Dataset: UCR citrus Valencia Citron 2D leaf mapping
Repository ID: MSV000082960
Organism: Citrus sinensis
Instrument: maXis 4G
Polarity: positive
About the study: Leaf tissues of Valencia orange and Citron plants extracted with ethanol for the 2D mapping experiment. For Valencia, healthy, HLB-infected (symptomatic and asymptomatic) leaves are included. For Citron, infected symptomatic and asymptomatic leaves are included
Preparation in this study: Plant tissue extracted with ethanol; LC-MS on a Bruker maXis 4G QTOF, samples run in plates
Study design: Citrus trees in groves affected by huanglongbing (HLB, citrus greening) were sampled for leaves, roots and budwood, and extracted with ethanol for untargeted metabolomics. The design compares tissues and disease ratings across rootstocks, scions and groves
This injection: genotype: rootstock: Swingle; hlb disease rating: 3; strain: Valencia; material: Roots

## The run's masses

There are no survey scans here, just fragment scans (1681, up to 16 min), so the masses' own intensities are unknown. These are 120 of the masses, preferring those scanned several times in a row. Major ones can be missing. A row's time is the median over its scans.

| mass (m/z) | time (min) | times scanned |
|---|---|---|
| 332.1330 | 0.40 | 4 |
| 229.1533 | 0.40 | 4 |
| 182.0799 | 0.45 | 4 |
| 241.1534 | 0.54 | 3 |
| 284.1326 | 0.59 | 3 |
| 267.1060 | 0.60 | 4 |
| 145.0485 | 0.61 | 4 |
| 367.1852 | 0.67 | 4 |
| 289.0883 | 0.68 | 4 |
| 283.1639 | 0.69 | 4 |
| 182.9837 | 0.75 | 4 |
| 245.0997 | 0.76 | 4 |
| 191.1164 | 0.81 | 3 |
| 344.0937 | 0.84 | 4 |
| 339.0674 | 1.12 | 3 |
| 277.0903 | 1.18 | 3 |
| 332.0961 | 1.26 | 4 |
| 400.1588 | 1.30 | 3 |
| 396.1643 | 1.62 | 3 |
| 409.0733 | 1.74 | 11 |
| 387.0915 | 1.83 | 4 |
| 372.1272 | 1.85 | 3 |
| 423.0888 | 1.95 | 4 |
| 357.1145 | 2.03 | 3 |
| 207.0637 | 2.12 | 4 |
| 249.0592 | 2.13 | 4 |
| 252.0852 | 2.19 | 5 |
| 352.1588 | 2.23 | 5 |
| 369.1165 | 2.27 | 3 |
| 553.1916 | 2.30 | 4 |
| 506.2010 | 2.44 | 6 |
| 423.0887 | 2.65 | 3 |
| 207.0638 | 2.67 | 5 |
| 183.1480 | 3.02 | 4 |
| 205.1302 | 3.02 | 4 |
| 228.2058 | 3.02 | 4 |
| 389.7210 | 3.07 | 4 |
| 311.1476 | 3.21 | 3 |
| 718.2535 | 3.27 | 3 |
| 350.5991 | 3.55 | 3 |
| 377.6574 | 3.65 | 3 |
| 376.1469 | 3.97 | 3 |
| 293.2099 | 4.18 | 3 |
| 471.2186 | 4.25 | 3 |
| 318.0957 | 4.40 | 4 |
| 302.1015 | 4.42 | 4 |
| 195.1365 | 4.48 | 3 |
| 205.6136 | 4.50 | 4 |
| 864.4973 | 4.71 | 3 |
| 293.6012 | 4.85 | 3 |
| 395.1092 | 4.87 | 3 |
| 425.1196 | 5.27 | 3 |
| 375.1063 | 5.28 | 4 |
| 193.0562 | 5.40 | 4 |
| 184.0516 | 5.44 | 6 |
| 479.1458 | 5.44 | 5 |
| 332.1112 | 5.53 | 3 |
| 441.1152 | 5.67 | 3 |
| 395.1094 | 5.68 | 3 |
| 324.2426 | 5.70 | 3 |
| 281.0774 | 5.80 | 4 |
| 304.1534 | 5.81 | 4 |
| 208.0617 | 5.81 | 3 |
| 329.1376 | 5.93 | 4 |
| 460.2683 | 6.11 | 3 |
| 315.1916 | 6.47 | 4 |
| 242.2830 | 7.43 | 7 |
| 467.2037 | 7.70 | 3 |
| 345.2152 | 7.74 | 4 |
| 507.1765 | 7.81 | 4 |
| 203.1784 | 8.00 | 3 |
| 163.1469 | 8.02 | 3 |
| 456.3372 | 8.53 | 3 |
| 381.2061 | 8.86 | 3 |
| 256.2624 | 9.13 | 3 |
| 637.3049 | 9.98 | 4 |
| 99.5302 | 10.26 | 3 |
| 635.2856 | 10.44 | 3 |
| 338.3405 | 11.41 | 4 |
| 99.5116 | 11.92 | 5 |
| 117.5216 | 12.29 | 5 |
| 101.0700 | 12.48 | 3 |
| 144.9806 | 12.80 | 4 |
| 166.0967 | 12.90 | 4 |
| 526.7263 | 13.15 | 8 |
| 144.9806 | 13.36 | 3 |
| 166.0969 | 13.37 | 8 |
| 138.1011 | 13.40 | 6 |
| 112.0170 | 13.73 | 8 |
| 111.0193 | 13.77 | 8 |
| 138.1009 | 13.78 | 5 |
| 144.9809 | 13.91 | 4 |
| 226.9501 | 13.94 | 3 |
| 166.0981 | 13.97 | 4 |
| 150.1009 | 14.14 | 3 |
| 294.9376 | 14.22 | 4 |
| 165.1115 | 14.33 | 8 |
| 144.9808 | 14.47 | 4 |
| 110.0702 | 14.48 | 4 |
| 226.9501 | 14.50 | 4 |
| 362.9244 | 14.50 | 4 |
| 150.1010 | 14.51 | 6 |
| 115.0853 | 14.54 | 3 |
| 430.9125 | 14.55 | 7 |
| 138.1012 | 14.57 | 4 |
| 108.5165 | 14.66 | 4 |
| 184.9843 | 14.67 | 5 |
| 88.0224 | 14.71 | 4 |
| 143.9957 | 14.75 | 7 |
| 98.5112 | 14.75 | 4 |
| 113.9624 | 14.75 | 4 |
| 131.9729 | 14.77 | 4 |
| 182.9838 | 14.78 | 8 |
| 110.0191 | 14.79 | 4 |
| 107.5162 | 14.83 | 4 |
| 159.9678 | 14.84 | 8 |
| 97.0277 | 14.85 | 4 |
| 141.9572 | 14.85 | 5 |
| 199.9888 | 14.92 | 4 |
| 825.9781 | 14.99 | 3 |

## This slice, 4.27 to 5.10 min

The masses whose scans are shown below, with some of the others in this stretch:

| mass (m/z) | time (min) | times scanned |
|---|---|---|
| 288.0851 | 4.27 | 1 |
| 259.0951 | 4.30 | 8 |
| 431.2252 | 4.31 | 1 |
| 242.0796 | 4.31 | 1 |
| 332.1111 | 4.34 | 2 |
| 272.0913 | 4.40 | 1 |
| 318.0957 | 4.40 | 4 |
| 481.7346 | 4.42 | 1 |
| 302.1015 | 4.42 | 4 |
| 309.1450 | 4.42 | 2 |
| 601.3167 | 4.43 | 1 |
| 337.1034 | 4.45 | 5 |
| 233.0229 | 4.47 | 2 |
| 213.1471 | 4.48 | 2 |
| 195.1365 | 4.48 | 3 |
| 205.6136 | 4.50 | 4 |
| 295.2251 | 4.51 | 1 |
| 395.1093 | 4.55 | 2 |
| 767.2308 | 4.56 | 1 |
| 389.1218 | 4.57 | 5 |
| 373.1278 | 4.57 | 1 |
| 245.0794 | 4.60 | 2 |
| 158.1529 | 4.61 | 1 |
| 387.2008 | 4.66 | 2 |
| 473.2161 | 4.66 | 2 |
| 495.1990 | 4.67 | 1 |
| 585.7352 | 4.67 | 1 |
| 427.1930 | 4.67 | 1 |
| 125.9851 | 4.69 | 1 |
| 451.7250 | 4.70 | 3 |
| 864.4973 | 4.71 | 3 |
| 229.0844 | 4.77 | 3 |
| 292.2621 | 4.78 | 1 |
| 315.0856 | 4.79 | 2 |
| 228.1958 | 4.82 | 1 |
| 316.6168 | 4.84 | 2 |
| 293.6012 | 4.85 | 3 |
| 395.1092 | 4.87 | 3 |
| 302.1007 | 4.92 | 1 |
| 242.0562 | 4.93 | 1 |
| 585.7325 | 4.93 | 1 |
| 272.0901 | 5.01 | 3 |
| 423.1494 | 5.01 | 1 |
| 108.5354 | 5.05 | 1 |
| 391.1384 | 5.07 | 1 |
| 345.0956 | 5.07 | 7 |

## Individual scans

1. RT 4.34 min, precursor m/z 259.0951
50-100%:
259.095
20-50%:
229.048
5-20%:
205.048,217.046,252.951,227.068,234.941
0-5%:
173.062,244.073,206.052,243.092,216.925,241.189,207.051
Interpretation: Ion formula probably C15H15O4+. May be an in-source fragment.
Peak formulas, by exact mass:
259.095: C15H15O4+ precursor
229.048: C13H9O4+
227.068: C14H11O3+
217.046: C12H9O4+
205.048: C11H9O4+

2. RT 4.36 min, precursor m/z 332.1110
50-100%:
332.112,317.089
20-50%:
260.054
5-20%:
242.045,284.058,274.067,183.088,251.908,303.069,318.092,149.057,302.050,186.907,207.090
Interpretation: Composition C17H18NO6+; not identified further. This scan alone may not settle the call.

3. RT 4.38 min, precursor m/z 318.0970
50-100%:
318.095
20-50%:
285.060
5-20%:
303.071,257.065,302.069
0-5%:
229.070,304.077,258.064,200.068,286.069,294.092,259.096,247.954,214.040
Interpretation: Ion formula probably C16H16NO6+.
Peak formulas, by exact mass:
318.095: C16H16NO6+ precursor
286.069: C15H12NO5+
259.096: C15H15O4+
229.070: C10H13O6+
200.068: C12H10NO2+

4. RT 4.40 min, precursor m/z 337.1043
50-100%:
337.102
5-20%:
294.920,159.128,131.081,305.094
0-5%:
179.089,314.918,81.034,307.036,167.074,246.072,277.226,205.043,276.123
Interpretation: Ion formula probably C18H18NaO5+. Another ion of the same compound would help confirm this.

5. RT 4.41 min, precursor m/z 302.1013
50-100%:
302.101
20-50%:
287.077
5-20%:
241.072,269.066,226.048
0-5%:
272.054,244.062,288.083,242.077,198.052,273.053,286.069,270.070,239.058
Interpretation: Ion C16H16NO5+, likely [M+H]+ of C16H15NO5; structure open.
Peak formulas, by exact mass:
302.101: C16H16NO5+ precursor
286.069: C15H12NO5+
272.054: C14H10NO5+
226.048: C13H8NO3+
198.052: C12H8NO2+
Ranked candidates for C16H15NO5 [M+H]+:
Citpressine I, COc1cc(O)c2c(=O)c3ccc(O)c(OC)c3n(C)c2c1 0.15
grandisine I, COc1cc(O)c2c(=O)c3ccc(OC)c(O)c3n(C)c2c1 0.05
something else 0.80

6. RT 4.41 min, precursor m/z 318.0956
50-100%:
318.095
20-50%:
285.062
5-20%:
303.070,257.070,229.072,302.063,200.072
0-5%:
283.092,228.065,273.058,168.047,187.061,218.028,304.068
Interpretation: Ion C16H16NO6+, likely [M+H]+ of C16H15NO6; structure open. Class: Quinolines and derivatives.
Peak formulas, by exact mass:
318.095: C16H16NO6+ precursor
302.063: C15H12NO6+
228.065: C13H10NO3+
187.061: C8H11O5+
Ranked candidates for C16H15NO6 [M+H]+:
COc1ccc2c(=O)c3c(O)cc(OC)c(O)c3n(C)c2c1O 0.21
1,3,6-trihydroxy-2,5-dimethoxy-10-methylacridin-9-one, COc1c(O)cc2c(c1O)c(=O)c1ccc(O)c(OC)c1n2C 0.06
1,5,6-trihydroxy-2,3-dimethoxy-10-methylacridin-9-one, COc1cc2c(c(O)c1OC)c(=O)c1ccc(O)c(O)c1n2C 0.04
something else 0.69

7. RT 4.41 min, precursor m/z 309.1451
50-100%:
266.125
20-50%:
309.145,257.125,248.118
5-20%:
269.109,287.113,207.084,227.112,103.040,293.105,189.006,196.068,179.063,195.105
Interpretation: Ranked ion formulas (unconfirmed): C15H21N2O5+ 0.23. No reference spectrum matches.

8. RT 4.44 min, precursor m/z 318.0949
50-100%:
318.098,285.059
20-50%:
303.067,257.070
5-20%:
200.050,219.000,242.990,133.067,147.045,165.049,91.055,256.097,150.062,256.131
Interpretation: Composition C16H16NO6+; not identified further. This scan alone may not settle the call.

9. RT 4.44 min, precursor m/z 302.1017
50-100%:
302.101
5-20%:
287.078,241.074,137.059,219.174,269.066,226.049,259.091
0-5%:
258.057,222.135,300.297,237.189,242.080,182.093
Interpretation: Ion formula probably C16H16NO5+.

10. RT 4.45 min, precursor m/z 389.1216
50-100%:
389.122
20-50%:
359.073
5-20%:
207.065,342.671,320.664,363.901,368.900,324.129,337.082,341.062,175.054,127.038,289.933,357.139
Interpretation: Composition C20H21O8+; not identified further. This scan alone may not settle the call.

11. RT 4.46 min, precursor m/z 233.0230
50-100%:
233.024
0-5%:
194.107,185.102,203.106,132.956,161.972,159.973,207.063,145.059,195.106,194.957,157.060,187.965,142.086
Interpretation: Composition C9H11Cl2N2O+; not identified further. This scan alone may not settle the call.

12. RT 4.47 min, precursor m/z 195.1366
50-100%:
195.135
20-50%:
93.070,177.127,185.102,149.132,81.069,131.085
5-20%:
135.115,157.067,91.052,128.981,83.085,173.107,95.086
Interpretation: Ion formula probably C12H19O2+.

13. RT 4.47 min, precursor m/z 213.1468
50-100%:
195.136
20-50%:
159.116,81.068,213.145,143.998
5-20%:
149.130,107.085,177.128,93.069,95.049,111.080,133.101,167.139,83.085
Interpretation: Composition C12H21O3+; not identified further.
Peak formulas, by exact mass:
213.145: C12H21O3+ precursor
195.136: C12H19O2+
177.128: C12H17O+
159.116: C12H15+
133.101: C10H13+
111.080: C7H11O+
107.085: C8H11+
95.049: C6H7O+
93.069: C7H9+
83.085: C6H11+
81.068: C6H9+
Ranked candidates for C12H20O3 [M+H]+:
5-(6-Methyl-6-hydroxyheptyl)furan-2(5H)-one, CC(C)(O)CCCCCC1C=CC(=O)O1 0.18
something else 0.82

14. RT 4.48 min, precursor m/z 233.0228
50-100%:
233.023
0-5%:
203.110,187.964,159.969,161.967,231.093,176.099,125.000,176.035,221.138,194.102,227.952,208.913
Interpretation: Ion formula probably C9H11Cl2N2O+.

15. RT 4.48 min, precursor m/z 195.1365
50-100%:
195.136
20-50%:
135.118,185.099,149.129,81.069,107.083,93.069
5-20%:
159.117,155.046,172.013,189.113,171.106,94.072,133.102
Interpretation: Composition C12H19O2+; not identified further. This scan alone may not settle the call.

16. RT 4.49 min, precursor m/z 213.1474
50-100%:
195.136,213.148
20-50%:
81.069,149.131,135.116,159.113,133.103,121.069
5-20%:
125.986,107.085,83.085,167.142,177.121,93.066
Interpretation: Ion formula probably C12H21O3+. This scan alone may not settle the call.
Peak formulas, by exact mass:
213.148: C12H21O3+ precursor
195.136: C12H19O2+
167.142: C11H19O+
149.131: C11H17+
135.116: C10H15+
107.085: C8H11+
83.085: C6H11+
81.069: C6H9+
Ranked candidates for C12H20O3 [M+H]+:
5-(6-Methyl-6-hydroxyheptyl)furan-2(5H)-one, CC(C)(O)CCCCCC1C=CC(=O)O1 0.14
something else 0.86

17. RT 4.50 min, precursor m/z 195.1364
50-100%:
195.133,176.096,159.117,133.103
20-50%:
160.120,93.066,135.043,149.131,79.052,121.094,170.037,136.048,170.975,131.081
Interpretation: Precursor loses CH2O2 to 149.131. No confident formula. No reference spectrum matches.

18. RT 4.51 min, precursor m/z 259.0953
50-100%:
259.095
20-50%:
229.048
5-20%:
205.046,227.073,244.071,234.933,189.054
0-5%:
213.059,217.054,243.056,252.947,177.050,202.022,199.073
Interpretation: Composition C15H15O4+; not identified further. This scan alone may not settle the call.

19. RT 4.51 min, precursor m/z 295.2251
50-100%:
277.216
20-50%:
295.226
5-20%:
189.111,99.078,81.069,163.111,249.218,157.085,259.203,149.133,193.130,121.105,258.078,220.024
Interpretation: Ion formula probably C18H31O3+.
Peak formulas, by exact mass:
295.226: C18H31O3+ precursor
277.216: C18H29O2+
259.203: C18H27O+
249.218: C17H29O+
163.111: C11H15O+
157.085: C8H13O3+
149.133: C11H17+
81.069: C6H9+

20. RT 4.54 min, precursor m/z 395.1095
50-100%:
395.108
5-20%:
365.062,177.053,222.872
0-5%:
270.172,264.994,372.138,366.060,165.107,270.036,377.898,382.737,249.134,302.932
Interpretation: Ion formula probably C20H20NaO7+. This scan alone may not settle the call.

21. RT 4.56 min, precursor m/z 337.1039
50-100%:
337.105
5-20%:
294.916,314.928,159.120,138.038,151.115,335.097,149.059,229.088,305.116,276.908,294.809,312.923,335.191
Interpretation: Ion formula probably C18H18NaO5+. Another ion of the same compound would help confirm this.

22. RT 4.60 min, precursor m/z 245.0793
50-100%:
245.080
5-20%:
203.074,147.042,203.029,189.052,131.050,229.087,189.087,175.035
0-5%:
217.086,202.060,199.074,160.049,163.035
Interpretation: Composition C14H13O4+; not identified further. This scan alone may not settle the call.

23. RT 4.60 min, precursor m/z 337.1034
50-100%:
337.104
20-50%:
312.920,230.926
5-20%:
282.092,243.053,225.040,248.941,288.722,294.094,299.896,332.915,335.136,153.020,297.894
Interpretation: Composition C18H18NaO5+; not identified further. Another ion of the same compound would help confirm this. Much of the strong signal is not assigned to this ion.

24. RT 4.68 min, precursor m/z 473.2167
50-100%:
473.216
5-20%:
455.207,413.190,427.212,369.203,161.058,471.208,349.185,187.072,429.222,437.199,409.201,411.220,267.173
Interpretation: Ion formula probably C26H33O8+.
Peak formulas, by exact mass:
473.216: C26H33O8+ precursor
455.207: C26H31O7+
429.222: C25H33O6+
427.212: C25H31O6+
413.190: C24H29O6+
409.201: C25H29O5+
369.203: C23H29O4+
267.173: C19H23O+
187.072: C12H11O2+
161.058: C10H9O2+
Ranked candidates for C26H32O8 [M+H]+:
CC1(C)OC2CC(=O)OCC23C1CC(O)C1(C)C3CCC2(C)C(c3ccoc3)OC(=O)C3OC321 0.14
something else 0.86

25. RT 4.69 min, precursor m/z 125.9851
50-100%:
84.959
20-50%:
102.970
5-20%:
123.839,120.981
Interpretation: Reads as calcium adduct ion (CaC3H4NO2+).

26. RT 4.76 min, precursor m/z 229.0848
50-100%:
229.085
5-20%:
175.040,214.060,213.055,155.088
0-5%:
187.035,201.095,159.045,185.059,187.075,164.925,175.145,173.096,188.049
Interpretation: Ion formula probably C14H13O3+.

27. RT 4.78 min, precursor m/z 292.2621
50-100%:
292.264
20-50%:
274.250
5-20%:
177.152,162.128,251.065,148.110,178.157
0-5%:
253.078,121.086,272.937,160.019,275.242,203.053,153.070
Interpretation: Ion formula probably C19H34NO+.
Peak formulas, by exact mass:
292.264: C19H34NO+ precursor
274.250: C19H32N+
162.128: C11H16N+
148.110: C10H14N+

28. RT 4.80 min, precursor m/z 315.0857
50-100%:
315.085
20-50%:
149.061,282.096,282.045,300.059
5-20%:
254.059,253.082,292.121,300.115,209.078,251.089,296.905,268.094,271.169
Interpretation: Ion formula probably C17H15O6+.

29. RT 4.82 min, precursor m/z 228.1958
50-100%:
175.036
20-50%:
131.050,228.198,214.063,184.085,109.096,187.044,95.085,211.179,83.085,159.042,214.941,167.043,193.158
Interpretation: Ion formula probably C13H26NO2+. Much of the strong signal is not assigned to this ion.

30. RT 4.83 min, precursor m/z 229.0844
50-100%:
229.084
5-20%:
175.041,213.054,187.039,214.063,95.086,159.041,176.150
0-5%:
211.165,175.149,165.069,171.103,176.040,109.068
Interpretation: Composition C14H13O3+; not identified further. This scan alone may not settle the call.

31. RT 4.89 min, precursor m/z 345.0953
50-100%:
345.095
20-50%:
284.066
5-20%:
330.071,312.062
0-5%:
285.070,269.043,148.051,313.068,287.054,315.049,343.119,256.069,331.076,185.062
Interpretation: Ion C18H17O7+, likely [M+H]+ of C18H16O7; structure open.
Peak formulas, by exact mass:
345.095: C18H17O7+ precursor
315.049: C16H11O7+
313.068: C17H13O6+
287.054: C15H11O6+
269.043: C15H9O5+
Ranked candidates for C18H16O7 [M+H]+:
Cirsilineol, COc1cc(-c2cc(=O)c3c(O)c(OC)c(OC)cc3o2)ccc1O 0.50
Eupatorin, COc1ccc(-c2cc(=O)c3c(O)c(OC)c(OC)cc3o2)cc1O 0.31
something else 0.19

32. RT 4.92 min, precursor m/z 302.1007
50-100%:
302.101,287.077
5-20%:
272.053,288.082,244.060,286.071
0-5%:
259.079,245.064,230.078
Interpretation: Ion C16H16NO5+, likely [M+H]+ of C16H15NO5; structure open.
Peak formulas, by exact mass:
302.101: C16H16NO5+ precursor
286.071: C15H12NO5+
272.053: C14H10NO5+
244.060: C13H10NO4+
230.078: C13H12NO3+
Ranked candidates for C16H15NO5 [M+H]+:
Citpressine I, COc1cc(O)c2c(=O)c3ccc(O)c(OC)c3n(C)c2c1 0.32
grandisine I, COc1cc(O)c2c(=O)c3ccc(OC)c(O)c3n(C)c2c1 0.09
something else 0.59

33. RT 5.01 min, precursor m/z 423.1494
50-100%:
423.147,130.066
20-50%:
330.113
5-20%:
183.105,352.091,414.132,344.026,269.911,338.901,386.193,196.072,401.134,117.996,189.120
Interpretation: No confident formula. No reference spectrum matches.

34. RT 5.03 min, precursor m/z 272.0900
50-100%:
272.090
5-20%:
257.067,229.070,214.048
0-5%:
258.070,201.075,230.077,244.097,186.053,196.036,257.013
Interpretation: Ion C15H14NO4+, likely [M+H]+ of C15H13NO4; structure open.
Peak formulas, by exact mass:
272.090: C15H14NO4+ precursor
244.097: C14H14NO3+
214.048: C12H8NO3+
186.053: C11H8NO2+
Ranked candidates for C15H13NO4 [M+H]+:
6,8-dimethoxy-3-methyl-9H-carbazole-1,4-dione, COc1cc(OC)c2[nH]c3c(c2c1)C(=O)C(C)=CC3=O 0.10
5,7-dimethoxy-3-methyl-9H-carbazole-1,4-dione, COc1cc(OC)c2c3c([nH]c2c1)C(=O)C=C(C)C3=O 0.07
3,6-dimethoxy-2-methyl-9H-carbazole-1,4-dione, COC1=C(C)C(=O)c2[nH]c3ccc(OC)cc3c2C1=O 0.04
8-hydroxy-3,7-dimethoxy-4-methylindeno[1,2-b]pyridin-5-one, COc1cc2c(cc1O)-c1ncc(OC)c(C)c1C2=O 0.03
something else 0.76

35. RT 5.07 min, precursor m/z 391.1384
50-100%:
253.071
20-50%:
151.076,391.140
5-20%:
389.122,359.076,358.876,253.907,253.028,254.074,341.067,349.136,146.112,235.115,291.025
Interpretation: Ion C20H23O8+, likely [M+H]+ of C20H22O8; structure open. This scan alone may not settle the call.
Peak formulas, by exact mass:
391.140: C20H23O8+ precursor
253.071: C12H13O6+
151.076: C9H11O2+

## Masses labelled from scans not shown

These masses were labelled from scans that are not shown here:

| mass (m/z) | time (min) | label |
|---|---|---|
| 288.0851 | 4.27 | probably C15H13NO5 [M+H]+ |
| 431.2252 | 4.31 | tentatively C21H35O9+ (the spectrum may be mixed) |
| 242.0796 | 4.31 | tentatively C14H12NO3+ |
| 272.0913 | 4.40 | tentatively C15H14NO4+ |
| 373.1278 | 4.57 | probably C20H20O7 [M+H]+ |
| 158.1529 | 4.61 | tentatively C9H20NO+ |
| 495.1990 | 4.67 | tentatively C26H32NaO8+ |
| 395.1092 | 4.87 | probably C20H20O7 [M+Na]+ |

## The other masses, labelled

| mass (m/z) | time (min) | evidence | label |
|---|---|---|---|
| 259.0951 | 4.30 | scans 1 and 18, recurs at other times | tentatively C15H15O4+ (perhaps background, or a peak's tail) |
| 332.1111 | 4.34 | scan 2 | probably C17H18NO6+ |
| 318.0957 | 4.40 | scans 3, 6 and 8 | probably C16H15NO6 [M+H]+ |
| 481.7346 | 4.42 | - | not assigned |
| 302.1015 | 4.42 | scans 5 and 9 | probably C16H15NO5 [M+H]+ |
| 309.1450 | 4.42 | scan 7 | not assigned |
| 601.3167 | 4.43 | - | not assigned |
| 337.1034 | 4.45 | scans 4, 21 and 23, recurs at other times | tentatively C18H18NaO5+ (perhaps background, or a peak's tail) |
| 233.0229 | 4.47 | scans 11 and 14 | probably C9H11Cl2N2O+ |
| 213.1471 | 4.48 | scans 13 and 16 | C12H21O3+ |
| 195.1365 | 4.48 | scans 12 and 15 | tentatively C12H19O2+ |
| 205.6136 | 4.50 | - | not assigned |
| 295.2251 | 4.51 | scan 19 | tentatively C18H31O3+ |
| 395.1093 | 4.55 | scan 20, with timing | probably [M+Na]+ of the molecule that gives 373.1278 (C20H20O7) |
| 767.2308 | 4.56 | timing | probably [2M+Na]+ of the molecule that gives 373.1278 (C20H20O7) |
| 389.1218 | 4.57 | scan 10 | probably C20H21O8+ |
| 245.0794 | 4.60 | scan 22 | probably C14H13O4+ |
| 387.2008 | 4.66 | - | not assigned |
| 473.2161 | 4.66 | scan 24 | tentatively C26H33O8+ |
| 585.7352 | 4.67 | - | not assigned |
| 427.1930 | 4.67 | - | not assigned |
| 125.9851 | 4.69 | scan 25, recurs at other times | probably a calcium adduct ion (perhaps background, or a peak's tail) |
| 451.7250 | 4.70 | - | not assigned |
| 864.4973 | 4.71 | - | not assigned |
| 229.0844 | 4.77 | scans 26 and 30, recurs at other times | tentatively C14H13O3+ (perhaps background, or a peak's tail) |
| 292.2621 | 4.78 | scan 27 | tentatively C19H34NO+ |
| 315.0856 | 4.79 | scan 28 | tentatively C17H15O6+ |
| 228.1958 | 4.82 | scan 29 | tentatively C13H26NO2+ (the spectrum may be mixed) |
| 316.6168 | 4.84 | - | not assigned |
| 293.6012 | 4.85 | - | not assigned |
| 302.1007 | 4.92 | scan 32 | probably C16H15NO5 [M+H]+ |
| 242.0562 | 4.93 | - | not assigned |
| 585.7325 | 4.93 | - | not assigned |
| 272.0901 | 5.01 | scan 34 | probably C15H13NO4 [M+H]+ |
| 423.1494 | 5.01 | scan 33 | not assigned |
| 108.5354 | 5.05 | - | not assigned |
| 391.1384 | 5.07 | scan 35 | probably C20H22O8 [M+H]+ |
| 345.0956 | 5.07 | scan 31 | probably C18H16O7 [M+H]+ |

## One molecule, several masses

- At 4.57 min, 3 masses probably come from one molecule, C20H20O7: 373.1278 [M+H]+, 395.1093 [M+Na]+ and 767.2308 [2M+Na]+.